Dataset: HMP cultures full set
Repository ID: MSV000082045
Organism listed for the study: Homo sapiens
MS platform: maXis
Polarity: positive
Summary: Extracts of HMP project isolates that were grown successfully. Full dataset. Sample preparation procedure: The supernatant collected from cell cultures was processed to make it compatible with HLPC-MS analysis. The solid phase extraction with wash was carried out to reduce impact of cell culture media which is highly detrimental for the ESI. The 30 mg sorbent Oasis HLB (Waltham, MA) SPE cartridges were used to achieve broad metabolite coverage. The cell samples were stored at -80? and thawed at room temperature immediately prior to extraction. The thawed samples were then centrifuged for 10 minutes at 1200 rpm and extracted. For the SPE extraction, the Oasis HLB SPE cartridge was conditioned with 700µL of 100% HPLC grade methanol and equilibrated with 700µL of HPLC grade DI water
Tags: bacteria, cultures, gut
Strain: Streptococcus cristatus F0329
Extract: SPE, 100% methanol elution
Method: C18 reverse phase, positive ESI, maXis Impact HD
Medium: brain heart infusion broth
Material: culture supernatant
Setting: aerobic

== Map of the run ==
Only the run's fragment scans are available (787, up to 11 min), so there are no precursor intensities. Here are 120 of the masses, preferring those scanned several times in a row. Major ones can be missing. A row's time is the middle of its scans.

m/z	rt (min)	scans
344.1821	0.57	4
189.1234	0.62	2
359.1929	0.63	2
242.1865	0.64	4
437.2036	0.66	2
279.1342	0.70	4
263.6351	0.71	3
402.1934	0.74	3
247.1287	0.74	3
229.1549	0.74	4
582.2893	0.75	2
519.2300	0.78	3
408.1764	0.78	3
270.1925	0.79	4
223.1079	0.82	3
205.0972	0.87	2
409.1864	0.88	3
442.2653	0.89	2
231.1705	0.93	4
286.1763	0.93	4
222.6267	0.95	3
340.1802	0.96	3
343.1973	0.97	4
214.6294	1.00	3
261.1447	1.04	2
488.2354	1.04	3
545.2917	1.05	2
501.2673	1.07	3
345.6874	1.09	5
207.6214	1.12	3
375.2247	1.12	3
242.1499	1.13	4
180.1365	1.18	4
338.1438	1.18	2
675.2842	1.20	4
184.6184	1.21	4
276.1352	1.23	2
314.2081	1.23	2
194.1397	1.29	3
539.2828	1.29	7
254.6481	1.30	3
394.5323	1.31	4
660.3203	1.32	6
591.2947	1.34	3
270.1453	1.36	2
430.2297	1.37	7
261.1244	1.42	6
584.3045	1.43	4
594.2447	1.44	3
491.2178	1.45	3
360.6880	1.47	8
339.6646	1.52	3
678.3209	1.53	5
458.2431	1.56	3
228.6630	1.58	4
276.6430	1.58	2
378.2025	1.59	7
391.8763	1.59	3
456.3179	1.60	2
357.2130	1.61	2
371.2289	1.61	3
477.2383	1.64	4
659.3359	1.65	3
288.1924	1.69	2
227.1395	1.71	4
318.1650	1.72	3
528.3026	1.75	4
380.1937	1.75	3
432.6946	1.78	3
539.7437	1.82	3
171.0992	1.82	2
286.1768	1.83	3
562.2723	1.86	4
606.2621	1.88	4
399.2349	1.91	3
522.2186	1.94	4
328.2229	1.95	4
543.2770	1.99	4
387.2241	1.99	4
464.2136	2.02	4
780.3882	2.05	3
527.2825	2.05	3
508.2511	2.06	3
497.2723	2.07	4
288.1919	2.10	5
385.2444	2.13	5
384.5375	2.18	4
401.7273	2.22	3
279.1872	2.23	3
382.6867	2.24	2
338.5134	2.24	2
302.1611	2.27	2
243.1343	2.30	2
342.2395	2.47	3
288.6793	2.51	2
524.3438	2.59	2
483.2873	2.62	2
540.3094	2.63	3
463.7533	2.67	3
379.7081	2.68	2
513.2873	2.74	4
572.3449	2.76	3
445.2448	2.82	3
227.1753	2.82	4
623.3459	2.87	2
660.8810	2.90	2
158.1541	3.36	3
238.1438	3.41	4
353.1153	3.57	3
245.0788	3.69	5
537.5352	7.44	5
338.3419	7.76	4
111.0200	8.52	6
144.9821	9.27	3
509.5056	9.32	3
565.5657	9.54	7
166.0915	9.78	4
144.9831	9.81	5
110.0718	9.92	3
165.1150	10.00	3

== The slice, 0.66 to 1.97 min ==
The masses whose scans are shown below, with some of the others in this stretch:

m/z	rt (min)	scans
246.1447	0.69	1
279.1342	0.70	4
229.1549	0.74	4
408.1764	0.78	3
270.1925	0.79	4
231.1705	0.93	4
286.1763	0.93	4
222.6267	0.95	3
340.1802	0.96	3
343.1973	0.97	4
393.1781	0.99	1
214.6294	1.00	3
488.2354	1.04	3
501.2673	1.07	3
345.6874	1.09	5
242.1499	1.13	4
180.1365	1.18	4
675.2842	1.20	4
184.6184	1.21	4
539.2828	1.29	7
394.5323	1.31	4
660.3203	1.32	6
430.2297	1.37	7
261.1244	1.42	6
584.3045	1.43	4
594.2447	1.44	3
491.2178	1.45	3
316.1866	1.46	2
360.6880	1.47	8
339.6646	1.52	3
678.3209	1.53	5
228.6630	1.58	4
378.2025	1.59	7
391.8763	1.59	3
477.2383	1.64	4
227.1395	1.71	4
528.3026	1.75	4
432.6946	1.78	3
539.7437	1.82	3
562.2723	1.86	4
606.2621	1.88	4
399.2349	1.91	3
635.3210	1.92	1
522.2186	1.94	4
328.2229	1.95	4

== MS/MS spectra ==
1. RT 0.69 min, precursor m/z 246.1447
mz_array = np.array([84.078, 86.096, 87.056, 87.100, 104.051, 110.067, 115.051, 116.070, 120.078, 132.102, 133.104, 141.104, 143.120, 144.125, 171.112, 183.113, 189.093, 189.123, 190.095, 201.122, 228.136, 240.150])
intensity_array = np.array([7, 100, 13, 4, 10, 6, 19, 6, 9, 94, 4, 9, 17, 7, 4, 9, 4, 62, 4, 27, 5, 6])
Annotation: C10H20N3O4+; most likely C10H19N3O4 as [M+H]+. No structure assigned. Likely class: Carboxylic acids and derivatives.
Peak formulas, by exact mass: 86.096 C5H12N+ (loss of C5H8N2O4); 87.056 C3H7N2O+ (loss of C7H13NO3); 115.051 C4H7N2O2+ (loss of C6H13NO2); 116.070 C5H10NO2+ (loss of C5H10N2O2); 132.102 C6H14NO2+ (loss of C4H6N2O2); 171.112 C8H15N2O2+ (loss of C2H5NO2); 183.113 C9H15N2O2+ (loss of CH5NO2); 189.123 C8H17N2O3+ (loss of C2H3NO); 201.122 C9H17N2O3+ (loss of CH3NO)
Candidates for C10H19N3O4 [M+H]+, with the chance of each: Gly-Gly-Ile, CCC(C)C(NC(=O)CNC(=O)CN)C(=O)O 11%; Gly-Gly-Leu, CC(C)CC(NC(=O)CNC(=O)CN)C(=O)O 7%; something else 82%

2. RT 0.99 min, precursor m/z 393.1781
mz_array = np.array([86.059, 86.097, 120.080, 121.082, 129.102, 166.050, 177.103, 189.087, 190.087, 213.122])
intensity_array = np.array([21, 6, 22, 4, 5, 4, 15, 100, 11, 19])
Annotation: C18H25N4O6+; most likely C18H24N4O6 as [M+H]+. No structure assigned. Likely class: Carboxylic acids and derivatives.
Peak formulas, by exact mass: 86.059 C4H8NO+; 86.097 C5H12N+; 120.080 C8H10N+; 129.102 C6H13N2O+; 166.050 C8H8NO3+; 177.103 C10H13N2O+; 189.087 C7H13N2O4+; 190.087 C11H12NO2+; 213.122 C10H17N2O3+ (loss of C8H8N2O3)
Candidates for C18H24N4O6 [M+H]+, with the chance of each: NC(Cc1ccccc1)C(=O)NCC(=O)N1CC(O)CC1C(=O)NCC(=O)O (in silico) 19%; NCC(=O)NC(Cc1ccccc1)C(=O)N1CC(O)CC1C(=O)NCC(=O)O (in silico) 3%; something else 78%

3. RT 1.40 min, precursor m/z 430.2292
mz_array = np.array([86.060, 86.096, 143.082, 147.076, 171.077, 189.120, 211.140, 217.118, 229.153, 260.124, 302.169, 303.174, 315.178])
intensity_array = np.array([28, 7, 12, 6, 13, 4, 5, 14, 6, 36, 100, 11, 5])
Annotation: C18H32N5O7+; most likely C18H31N5O7 as [M+H]+. No structure assigned. Likely class: Carboxylic acids and derivatives. This scan alone may not settle the call.
Peak formulas, by exact mass: 86.060 C4H8NO+; 86.096 C5H12N+; 143.082 C6H11N2O2+; 147.076 C5H11N2O3+; 171.077 C7H11N2O3+; 211.140 C6H19N4O4+; 217.118 C9H17N2O4+; 229.153 C11H21N2O3+; 260.124 C10H18N3O5+ (loss of C8H14N2O2); 302.169 C13H24N3O5+ (loss of C5H8N2O2)
Candidates for C18H31N5O7 [M+H]+, with the chance of each: CC(C)CC(NC(=O)CN)C(=O)N1CC(O)CC1C(=O)NCC(=O)NC(C)C(=O)O (in silico) 8%; CCC(C)C(NC(=O)CN)C(=O)N1CC(O)CC1C(=O)NCC(=O)NC(C)C(=O)O (in silico) 3%; something else 89%

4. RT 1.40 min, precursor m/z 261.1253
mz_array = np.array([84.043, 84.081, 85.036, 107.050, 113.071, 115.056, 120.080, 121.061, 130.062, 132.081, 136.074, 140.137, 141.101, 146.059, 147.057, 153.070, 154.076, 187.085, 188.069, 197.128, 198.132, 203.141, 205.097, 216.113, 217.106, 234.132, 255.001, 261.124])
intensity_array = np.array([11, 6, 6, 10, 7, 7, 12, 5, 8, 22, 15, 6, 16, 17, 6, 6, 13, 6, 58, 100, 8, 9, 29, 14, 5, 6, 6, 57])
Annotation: C11H21N2O3S+; most likely C11H20N2O3S as [M+H]+. No structure assigned.
Peak formulas, by exact mass: 84.043 C4H6NO+ (loss of C7H15NO2S); 84.081 C5H10N+ (loss of C6H11NO3S); 113.071 C5H9N2O+ (loss of C6H12O2S); 115.056 C6H11S+ (loss of C5H10N2O3); 120.080 C8H10N+; 121.061 C3H9N2O3+ (loss of C8H12S); 132.081 C9H10N+; 141.101 C7H13N2O+ (loss of C4H8O2S); 146.059 C9H8NO+; 147.057 C5H11N2OS+ (loss of C6H10O2); 153.070 C4H13N2O2S+ (loss of C7H8O); 197.128 C10H17N2O2+ (loss of CH4OS); 261.124 precursor

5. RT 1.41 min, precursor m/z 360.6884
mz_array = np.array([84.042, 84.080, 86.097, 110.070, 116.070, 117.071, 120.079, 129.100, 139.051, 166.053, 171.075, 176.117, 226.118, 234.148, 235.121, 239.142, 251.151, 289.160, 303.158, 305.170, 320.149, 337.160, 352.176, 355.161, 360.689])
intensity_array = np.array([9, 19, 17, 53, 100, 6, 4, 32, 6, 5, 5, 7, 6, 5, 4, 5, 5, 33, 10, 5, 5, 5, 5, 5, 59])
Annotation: Fragments with one fitting formula: 116.070 C5H10NO2+, 86.097 C5H12N+, 84.080 C5H10N+. Commonly read as 86.097 (leucine or isoleucine immonium), 84.080 (lysine or pipecolate immonium), though other structures fit. No formula scored well. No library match.

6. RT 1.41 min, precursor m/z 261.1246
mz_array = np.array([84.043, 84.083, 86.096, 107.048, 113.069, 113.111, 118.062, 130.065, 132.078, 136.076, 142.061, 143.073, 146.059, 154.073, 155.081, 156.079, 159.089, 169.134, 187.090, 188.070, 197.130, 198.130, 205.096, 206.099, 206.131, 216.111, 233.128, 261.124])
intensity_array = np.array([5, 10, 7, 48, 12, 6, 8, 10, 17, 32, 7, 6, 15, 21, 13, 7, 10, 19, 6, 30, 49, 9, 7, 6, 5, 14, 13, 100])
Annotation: The ion is C14H17N2O3+. This scan alone may not settle the call.
Peak formulas, by exact mass: 84.043 C4H6NO+ (loss of C10H11NO2); 86.096 C5H12N+ (loss of C9H5NO3); 107.048 C7H7O+ (loss of C7H10N2O2); 130.065 C9H8N+ (loss of C5H9NO3); 136.076 C8H10NO+ (loss of C6H7NO2); 143.073 C10H9N+•; 146.059 C9H8NO+ (loss of C5H9NO2); 154.073 C7H10N2O2+•; 155.081 C7H11N2O2+ (loss of C7H6O); 188.070 C11H10NO2+ (loss of C3H7NO); 205.096 C11H13N2O2+ (loss of C3H4O); 233.128 C13H17N2O2+ (loss of CO); 261.124 precursor

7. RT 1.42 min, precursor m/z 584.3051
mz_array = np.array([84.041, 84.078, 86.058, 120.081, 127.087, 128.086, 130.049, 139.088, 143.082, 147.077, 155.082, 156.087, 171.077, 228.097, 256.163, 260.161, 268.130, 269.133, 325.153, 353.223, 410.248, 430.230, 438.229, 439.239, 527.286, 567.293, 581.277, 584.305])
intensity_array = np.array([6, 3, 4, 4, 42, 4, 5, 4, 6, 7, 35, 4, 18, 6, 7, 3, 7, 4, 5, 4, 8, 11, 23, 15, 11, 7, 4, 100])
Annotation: C25H42N7O9+; most likely C25H41N7O9 as [M+H]+. No structure assigned. This scan alone may not settle the call.
Peak formulas, by exact mass: 120.081 C8H10N+; 127.087 C6H11N2O+; 130.049 C5H8NO3+; 143.082 C6H11N2O2+; 147.077 C5H11N2O3+; 155.082 C7H11N2O2+; 171.077 C7H11N2O3+; 325.153 C16H23NO6+•; 353.223 C22H29N2O2+; 438.229 C15H32N7O8+ (loss of C10H10O); 584.305 precursor

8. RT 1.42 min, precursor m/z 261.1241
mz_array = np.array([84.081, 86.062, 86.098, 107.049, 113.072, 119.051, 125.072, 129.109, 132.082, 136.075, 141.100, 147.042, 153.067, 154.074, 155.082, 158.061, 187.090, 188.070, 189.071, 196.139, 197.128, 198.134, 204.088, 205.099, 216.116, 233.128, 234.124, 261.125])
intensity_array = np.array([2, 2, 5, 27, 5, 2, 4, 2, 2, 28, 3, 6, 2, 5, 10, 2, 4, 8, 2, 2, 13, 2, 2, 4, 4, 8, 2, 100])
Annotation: Neutral losses: CO to 233.128. Fragments with one fitting formula: 132.082 C9H10N+, 84.081 C5H10N+. Tentative formulas, best first: C14H17N2O3+, score 0.47. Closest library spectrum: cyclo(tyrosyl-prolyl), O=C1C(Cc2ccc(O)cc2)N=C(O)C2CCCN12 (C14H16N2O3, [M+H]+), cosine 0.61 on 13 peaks; too weak to name it.

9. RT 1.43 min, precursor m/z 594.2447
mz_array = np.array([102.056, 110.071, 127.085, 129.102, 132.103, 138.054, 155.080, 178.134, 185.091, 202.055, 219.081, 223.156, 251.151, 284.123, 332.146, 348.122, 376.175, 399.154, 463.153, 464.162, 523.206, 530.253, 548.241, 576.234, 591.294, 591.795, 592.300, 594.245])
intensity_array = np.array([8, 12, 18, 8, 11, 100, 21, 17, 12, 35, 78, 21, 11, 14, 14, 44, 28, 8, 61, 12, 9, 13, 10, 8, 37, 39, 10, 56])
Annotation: C23H40N5O11S+; most likely C23H39N5O11S as [M+H]+. No structure assigned. This scan alone may not settle the call.
Peak formulas, by exact mass: 102.056 C4H8NO2+; 110.071 C5H8N3+; 127.085 C6H11N2O+; 129.102 C6H13N2O+; 132.103 C6H14NO2+; 138.054 C7H8NO2+; 155.080 C7H11N2O2+; 185.091 C8H13N2O3+; 202.055 C4H12NO8+; 223.156 C11H19N4O+; 284.123 C12H18N3O5+; 463.153 C22H27N2O7S+; 523.206 C20H35N4O10S+ (loss of C3H5NO); 530.253 C23H38N4O10+•; 548.241 C22H38N5O9S+ (loss of CH2O2); 576.234 C23H38N5O10S+ (loss of H2O); 594.245 precursor

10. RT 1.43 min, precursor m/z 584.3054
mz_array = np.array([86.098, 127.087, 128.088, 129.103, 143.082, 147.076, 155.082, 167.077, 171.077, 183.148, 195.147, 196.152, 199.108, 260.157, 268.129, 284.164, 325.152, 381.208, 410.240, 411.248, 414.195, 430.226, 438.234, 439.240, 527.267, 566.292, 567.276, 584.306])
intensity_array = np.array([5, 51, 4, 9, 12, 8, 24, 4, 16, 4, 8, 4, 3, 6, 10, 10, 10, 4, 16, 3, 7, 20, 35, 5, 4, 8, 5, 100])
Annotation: C25H42N7O9+; most likely C25H41N7O9 as [M+H]+. No structure assigned.
Peak formulas, by exact mass: 127.087 C6H11N2O+; 129.103 C6H13N2O+; 143.082 C6H11N2O2+; 147.076 C5H11N2O3+; 155.082 C7H11N2O2+; 171.077 C10H9N3+•; 183.148 C10H19N2O+; 199.108 C9H15N2O3+; 284.164 C18H22NO2+; 325.152 C16H23NO6+•; 438.234 C20H32N5O6+ (loss of C5H10N2O3); 527.267 C24H39N4O9+ (loss of CH3N3); 566.292 C25H40N7O8+ (loss of H2O); 567.276 C25H39N6O9+ (loss of NH3); 584.306 precursor

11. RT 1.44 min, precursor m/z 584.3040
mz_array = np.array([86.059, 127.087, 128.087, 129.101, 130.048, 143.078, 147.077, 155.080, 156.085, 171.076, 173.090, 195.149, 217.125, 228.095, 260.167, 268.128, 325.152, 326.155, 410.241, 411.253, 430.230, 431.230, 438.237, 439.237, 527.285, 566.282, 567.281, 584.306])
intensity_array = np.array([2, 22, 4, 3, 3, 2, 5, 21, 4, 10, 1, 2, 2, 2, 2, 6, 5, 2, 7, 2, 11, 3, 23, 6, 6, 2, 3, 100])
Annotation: C25H42N7O9+; most likely C25H41N7O9 as [M+H]+. No structure assigned.
Peak formulas, by exact mass: 86.059 C4H8NO+; 127.087 C6H11N2O+; 129.101 C6H13N2O+; 147.077 C5H11N2O3+; 155.080 C7H11N2O2+; 171.076 C7H11N2O3+; 195.149 C11H19N2O+; 325.152 C16H23NO6+•; 411.253 C15H35N6O7+ (loss of C10H7NO2); 431.230 C22H31N4O5+ (loss of C3H11N3O4); 439.237 C17H35N4O9+ (loss of C8H7N3); 527.285 C23H39N6O8+ (loss of C2H3NO); 584.306 precursor

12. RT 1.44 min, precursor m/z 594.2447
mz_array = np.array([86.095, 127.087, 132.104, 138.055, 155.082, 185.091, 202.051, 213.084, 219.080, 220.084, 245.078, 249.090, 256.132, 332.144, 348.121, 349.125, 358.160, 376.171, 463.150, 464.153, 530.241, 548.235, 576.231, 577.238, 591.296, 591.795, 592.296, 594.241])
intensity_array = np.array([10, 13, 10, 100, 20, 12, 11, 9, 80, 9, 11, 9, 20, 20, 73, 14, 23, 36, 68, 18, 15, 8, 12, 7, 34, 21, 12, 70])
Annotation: C23H40N5O11S+; most likely C23H39N5O11S as [M+H]+. No structure assigned.
Peak formulas, by exact mass: 86.095 C5H12N+; 127.087 C6H11N2O+; 138.055 C7H8NO2+; 155.082 C7H11N2O2+; 185.091 C8H13N2O3+; 332.144 C13H22N3O7+; 376.171 C15H26N3O8+; 530.241 C22H36N5O10+ (loss of CH4OS); 548.235 C22H38N5O9S+ (loss of CH2O2); 576.231 C23H38N5O10S+ (loss of H2O); 594.241 precursor

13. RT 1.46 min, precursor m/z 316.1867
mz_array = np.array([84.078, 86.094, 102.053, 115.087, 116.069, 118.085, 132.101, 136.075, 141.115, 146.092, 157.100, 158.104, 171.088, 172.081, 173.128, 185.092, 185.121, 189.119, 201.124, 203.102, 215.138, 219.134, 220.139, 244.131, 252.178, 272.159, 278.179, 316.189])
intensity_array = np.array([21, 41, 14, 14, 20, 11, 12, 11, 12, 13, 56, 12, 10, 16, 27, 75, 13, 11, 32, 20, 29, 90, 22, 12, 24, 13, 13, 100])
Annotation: Fragments with one fitting formula: 118.085 C5H12NO2+, 116.069 C5H10NO2+, 115.087 C5H11N2O+. Tentative formulas, best first: C14H26N3O5+, score 0.22. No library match.

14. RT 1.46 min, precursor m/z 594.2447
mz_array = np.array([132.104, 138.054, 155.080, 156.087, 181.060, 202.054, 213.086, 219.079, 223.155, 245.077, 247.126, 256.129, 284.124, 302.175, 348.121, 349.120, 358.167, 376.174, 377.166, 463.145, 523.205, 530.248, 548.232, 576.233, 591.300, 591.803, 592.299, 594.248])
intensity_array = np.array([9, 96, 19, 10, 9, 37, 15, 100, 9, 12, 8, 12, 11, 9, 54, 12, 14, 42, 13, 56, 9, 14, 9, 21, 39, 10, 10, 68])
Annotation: Neutral losses: H2O to 576.233. Tentative formulas, best first: C31H36N3O9+, score 0.13. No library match.

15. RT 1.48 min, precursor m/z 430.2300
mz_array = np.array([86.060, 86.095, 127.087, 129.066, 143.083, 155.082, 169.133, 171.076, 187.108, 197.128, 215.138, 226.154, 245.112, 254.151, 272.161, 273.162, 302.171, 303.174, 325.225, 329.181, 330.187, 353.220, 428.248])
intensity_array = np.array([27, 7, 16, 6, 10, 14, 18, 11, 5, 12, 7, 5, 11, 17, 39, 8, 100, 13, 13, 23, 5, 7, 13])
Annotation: C18H32N5O7+; most likely C18H31N5O7 as [M+H]+. No structure assigned. Likely class: Carboxylic acids and derivatives. This scan alone may not settle the call.
Peak formulas, by exact mass: 86.060 C4H8NO+; 86.095 C5H12N+; 127.087 C6H11N2O+; 129.066 C5H9N2O2+; 155.082 C7H11N2O2+; 169.133 C9H17N2O+; 171.076 C7H11N2O3+; 187.108 C8H15N2O3+; 197.128 C10H17N2O2+; 215.138 C10H19N2O3+; 226.154 C11H20N3O2+; 245.112 C10H17N2O5+ (loss of C8H15N3O2); 302.171 C13H24N3O5+ (loss of C5H8N2O2); 329.181 C14H25N4O5+ (loss of C4H7NO2); 353.220 C17H29N4O4+ (loss of CH3NO3)
Candidates for C18H31N5O7 [M+H]+, with the chance of each: CC(C)CC(NC(=O)CN)C(=O)N1CC(O)CC1C(=O)NCC(=O)NC(C)C(=O)O (in silico) 8%; CCC(C)C(NC(=O)CN)C(=O)N1CC(O)CC1C(=O)NCC(=O)NC(C)C(=O)O (in silico) 3%; something else 89%

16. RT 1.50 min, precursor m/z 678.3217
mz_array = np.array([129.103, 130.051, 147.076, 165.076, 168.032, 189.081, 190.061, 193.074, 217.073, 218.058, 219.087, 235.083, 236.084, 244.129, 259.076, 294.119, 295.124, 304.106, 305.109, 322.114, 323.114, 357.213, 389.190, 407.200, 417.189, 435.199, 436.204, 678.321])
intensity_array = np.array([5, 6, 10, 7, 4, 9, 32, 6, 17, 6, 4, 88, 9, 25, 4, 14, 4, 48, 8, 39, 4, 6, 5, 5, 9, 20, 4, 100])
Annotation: Best ion formula, uncertain: C29H44N9O10+.
Peak formulas, by exact mass: 130.051 C5H8NO3+; 147.076 C5H11N2O3+; 190.061 C9H8N3O2+; 678.321 precursor

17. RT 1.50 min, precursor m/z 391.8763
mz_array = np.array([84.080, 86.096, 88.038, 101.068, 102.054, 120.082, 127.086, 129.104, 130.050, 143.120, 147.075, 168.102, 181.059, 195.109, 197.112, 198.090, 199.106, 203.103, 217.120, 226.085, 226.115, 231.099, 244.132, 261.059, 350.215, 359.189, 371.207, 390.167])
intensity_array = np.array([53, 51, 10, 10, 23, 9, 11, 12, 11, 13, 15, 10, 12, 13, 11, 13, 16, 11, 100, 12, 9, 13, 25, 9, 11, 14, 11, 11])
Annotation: Fragments with one fitting formula: 147.075 C5H11N2O3+, 102.054 C4H8NO2+, 88.038 C3H6NO2+, 86.096 C5H12N+, 84.080 C5H10N+. Commonly read as 86.096 (leucine or isoleucine immonium), 84.080 (lysine or pipecolate immonium), though other structures fit. No formula scored well. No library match.

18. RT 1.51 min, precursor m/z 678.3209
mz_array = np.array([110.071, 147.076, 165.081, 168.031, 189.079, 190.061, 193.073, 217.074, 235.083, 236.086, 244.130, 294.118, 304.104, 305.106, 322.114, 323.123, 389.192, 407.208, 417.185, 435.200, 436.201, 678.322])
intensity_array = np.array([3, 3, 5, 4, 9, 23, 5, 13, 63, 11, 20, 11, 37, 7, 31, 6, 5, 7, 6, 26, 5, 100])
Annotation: Best ion formula, uncertain: C29H44N9O10+.
Peak formulas, by exact mass: 110.071 C5H8N3+; 147.076 C5H11N2O3+; 189.079 C11H11NO2+•; 190.061 C9H8N3O2+; 217.074 C15H9N2+; 235.083 C10H11N4O3+; 678.322 precursor

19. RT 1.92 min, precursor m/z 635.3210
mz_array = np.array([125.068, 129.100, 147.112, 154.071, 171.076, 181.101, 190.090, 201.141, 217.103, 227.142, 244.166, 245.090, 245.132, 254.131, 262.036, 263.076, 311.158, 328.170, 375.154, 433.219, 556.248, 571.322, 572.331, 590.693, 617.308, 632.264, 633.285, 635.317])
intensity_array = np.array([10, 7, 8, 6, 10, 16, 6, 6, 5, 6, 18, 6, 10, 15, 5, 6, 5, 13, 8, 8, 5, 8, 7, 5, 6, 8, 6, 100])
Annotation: Formula only (level 4): C31H39FN10O4, [M+H]+.
Peak formulas, by exact mass: 147.112 C6H15N2O2+; 154.071 C5H8N5O+; 190.090 C11H11FN2+•; 556.248 C30H31FN7O3+; 572.331 C30H40N10O2+•; 617.308 C31H38FN10O3+ (loss of H2O); 635.317 precursor

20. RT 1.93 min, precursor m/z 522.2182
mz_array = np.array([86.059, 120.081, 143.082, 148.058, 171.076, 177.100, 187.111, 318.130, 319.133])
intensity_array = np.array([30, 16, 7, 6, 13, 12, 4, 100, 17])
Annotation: C23H32N5O9+; most likely C23H31N5O9 as [M+H]+. No structure assigned. Likely class: Carboxylic acids and derivatives.
Peak formulas, by exact mass: 86.059 C4H8NO+; 120.081 C8H10N+; 143.082 C6H11N2O2+; 171.076 C7H11N2O3+; 187.111 C13H15O+
Candidates for C23H31N5O9 [M+H]+, with the chance of each: NCC(=O)NC(Cc1ccccc1)C(=O)N1CC(O)CC1C(=O)NCC(=O)NC(CCC(=O)O)C(=O)O (in silico) 20%; something else 80%

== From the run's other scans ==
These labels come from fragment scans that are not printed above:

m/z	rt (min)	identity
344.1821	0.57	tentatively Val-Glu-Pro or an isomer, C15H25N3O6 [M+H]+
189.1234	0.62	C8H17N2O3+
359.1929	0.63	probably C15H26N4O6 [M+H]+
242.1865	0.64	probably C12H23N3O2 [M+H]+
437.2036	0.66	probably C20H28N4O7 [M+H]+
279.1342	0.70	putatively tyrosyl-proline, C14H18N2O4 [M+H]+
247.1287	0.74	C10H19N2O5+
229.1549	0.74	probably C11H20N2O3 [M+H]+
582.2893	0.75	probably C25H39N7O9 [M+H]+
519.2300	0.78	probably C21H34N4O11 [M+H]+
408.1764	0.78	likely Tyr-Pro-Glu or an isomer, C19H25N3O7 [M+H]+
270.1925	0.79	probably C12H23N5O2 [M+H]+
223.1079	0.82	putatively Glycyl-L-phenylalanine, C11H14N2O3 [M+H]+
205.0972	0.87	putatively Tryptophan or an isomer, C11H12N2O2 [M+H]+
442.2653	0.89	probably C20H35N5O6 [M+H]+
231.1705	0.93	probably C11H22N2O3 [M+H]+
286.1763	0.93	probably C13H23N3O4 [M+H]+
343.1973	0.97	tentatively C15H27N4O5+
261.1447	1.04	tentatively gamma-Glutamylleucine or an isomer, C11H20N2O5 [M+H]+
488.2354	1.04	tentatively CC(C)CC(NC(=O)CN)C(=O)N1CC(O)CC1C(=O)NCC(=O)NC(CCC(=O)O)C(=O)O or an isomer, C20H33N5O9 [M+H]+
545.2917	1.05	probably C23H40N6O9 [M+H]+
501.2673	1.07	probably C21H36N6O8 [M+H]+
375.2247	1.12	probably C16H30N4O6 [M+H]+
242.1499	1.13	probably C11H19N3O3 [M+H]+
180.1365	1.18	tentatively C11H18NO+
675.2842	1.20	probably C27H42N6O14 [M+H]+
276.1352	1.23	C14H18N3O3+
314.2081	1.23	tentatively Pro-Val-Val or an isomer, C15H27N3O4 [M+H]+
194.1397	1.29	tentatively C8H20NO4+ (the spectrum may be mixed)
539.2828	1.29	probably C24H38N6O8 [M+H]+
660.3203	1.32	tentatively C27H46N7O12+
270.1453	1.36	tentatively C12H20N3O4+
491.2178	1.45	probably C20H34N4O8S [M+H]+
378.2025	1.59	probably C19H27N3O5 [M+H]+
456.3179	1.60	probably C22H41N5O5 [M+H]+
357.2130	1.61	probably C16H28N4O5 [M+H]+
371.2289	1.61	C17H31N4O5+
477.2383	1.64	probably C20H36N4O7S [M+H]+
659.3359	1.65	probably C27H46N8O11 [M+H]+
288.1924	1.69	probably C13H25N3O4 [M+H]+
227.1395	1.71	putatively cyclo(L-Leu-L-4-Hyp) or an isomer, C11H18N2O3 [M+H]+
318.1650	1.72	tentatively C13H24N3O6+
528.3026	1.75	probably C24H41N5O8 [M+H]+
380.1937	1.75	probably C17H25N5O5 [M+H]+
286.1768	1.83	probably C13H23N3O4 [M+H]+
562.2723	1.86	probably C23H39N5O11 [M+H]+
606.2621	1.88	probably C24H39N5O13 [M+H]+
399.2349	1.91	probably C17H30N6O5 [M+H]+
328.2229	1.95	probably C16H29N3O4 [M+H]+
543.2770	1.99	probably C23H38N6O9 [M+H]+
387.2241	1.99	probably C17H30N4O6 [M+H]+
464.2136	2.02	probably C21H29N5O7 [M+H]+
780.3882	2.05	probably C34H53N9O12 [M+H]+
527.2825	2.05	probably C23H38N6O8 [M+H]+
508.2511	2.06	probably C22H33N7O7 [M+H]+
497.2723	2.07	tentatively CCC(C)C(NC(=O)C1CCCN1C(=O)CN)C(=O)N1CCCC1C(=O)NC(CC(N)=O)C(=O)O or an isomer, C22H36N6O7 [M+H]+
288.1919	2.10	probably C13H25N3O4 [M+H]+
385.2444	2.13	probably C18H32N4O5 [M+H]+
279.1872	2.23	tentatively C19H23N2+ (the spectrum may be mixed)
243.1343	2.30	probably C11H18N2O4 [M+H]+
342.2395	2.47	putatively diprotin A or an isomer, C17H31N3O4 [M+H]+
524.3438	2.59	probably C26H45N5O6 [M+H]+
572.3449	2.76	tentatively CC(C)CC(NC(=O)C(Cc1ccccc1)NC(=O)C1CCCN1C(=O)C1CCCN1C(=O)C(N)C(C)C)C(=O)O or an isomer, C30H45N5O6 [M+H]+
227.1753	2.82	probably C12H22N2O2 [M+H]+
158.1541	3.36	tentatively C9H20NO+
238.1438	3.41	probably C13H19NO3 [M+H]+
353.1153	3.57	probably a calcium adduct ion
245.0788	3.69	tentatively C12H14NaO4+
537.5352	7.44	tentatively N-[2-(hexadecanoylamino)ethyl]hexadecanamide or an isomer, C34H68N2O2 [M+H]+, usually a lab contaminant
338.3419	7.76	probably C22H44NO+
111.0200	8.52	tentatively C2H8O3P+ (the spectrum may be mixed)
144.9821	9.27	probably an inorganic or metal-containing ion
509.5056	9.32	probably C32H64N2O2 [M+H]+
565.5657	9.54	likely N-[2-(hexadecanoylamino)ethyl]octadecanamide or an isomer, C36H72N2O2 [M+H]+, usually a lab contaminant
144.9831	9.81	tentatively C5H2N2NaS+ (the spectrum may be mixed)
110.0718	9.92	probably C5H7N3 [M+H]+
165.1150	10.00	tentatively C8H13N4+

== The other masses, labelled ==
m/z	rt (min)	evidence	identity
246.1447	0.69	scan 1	probably C10H19N3O4 [M+H]+
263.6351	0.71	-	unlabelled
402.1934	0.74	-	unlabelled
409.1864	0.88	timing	probably [2M+H]+ of the molecule that gives 205.0972 (putatively Tryptophan or an isomer)
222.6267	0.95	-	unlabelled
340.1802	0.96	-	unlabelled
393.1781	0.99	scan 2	probably C18H24N4O6 [M+H]+
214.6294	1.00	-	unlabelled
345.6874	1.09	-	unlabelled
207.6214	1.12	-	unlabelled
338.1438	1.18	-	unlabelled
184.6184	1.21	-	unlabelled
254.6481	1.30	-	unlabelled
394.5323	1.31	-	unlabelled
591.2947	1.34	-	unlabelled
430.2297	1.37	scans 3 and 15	probably C18H31N5O7 [M+H]+
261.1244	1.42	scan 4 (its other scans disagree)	probably C11H20N2O3S [M+H]+
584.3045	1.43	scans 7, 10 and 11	probably C25H41N7O9 [M+H]+
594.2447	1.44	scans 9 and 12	probably C23H39N5O11S [M+H]+
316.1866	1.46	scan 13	unlabelled
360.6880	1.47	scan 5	unlabelled
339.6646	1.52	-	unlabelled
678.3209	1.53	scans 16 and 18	tentatively C29H44N9O10+
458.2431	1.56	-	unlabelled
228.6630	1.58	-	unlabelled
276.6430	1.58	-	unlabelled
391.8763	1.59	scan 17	unlabelled
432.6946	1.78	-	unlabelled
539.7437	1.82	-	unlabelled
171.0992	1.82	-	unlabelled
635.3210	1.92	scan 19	probably C31H39FN10O4 [M+H]+
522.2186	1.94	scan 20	probably C23H31N5O9 [M+H]+
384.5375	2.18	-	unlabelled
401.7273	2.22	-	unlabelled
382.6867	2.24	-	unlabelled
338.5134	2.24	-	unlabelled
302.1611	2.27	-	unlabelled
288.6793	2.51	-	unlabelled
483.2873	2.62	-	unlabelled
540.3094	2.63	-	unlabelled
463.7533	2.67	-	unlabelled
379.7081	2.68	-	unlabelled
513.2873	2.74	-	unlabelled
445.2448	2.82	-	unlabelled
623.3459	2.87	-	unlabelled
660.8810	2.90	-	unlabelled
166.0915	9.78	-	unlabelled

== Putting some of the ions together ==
- At 0.87 min, 2 masses probably come from one molecule, putatively Tryptophan or an isomer (C11H12N2O2): 205.0972 [M+H]+ and 409.1864 [2M+H]+.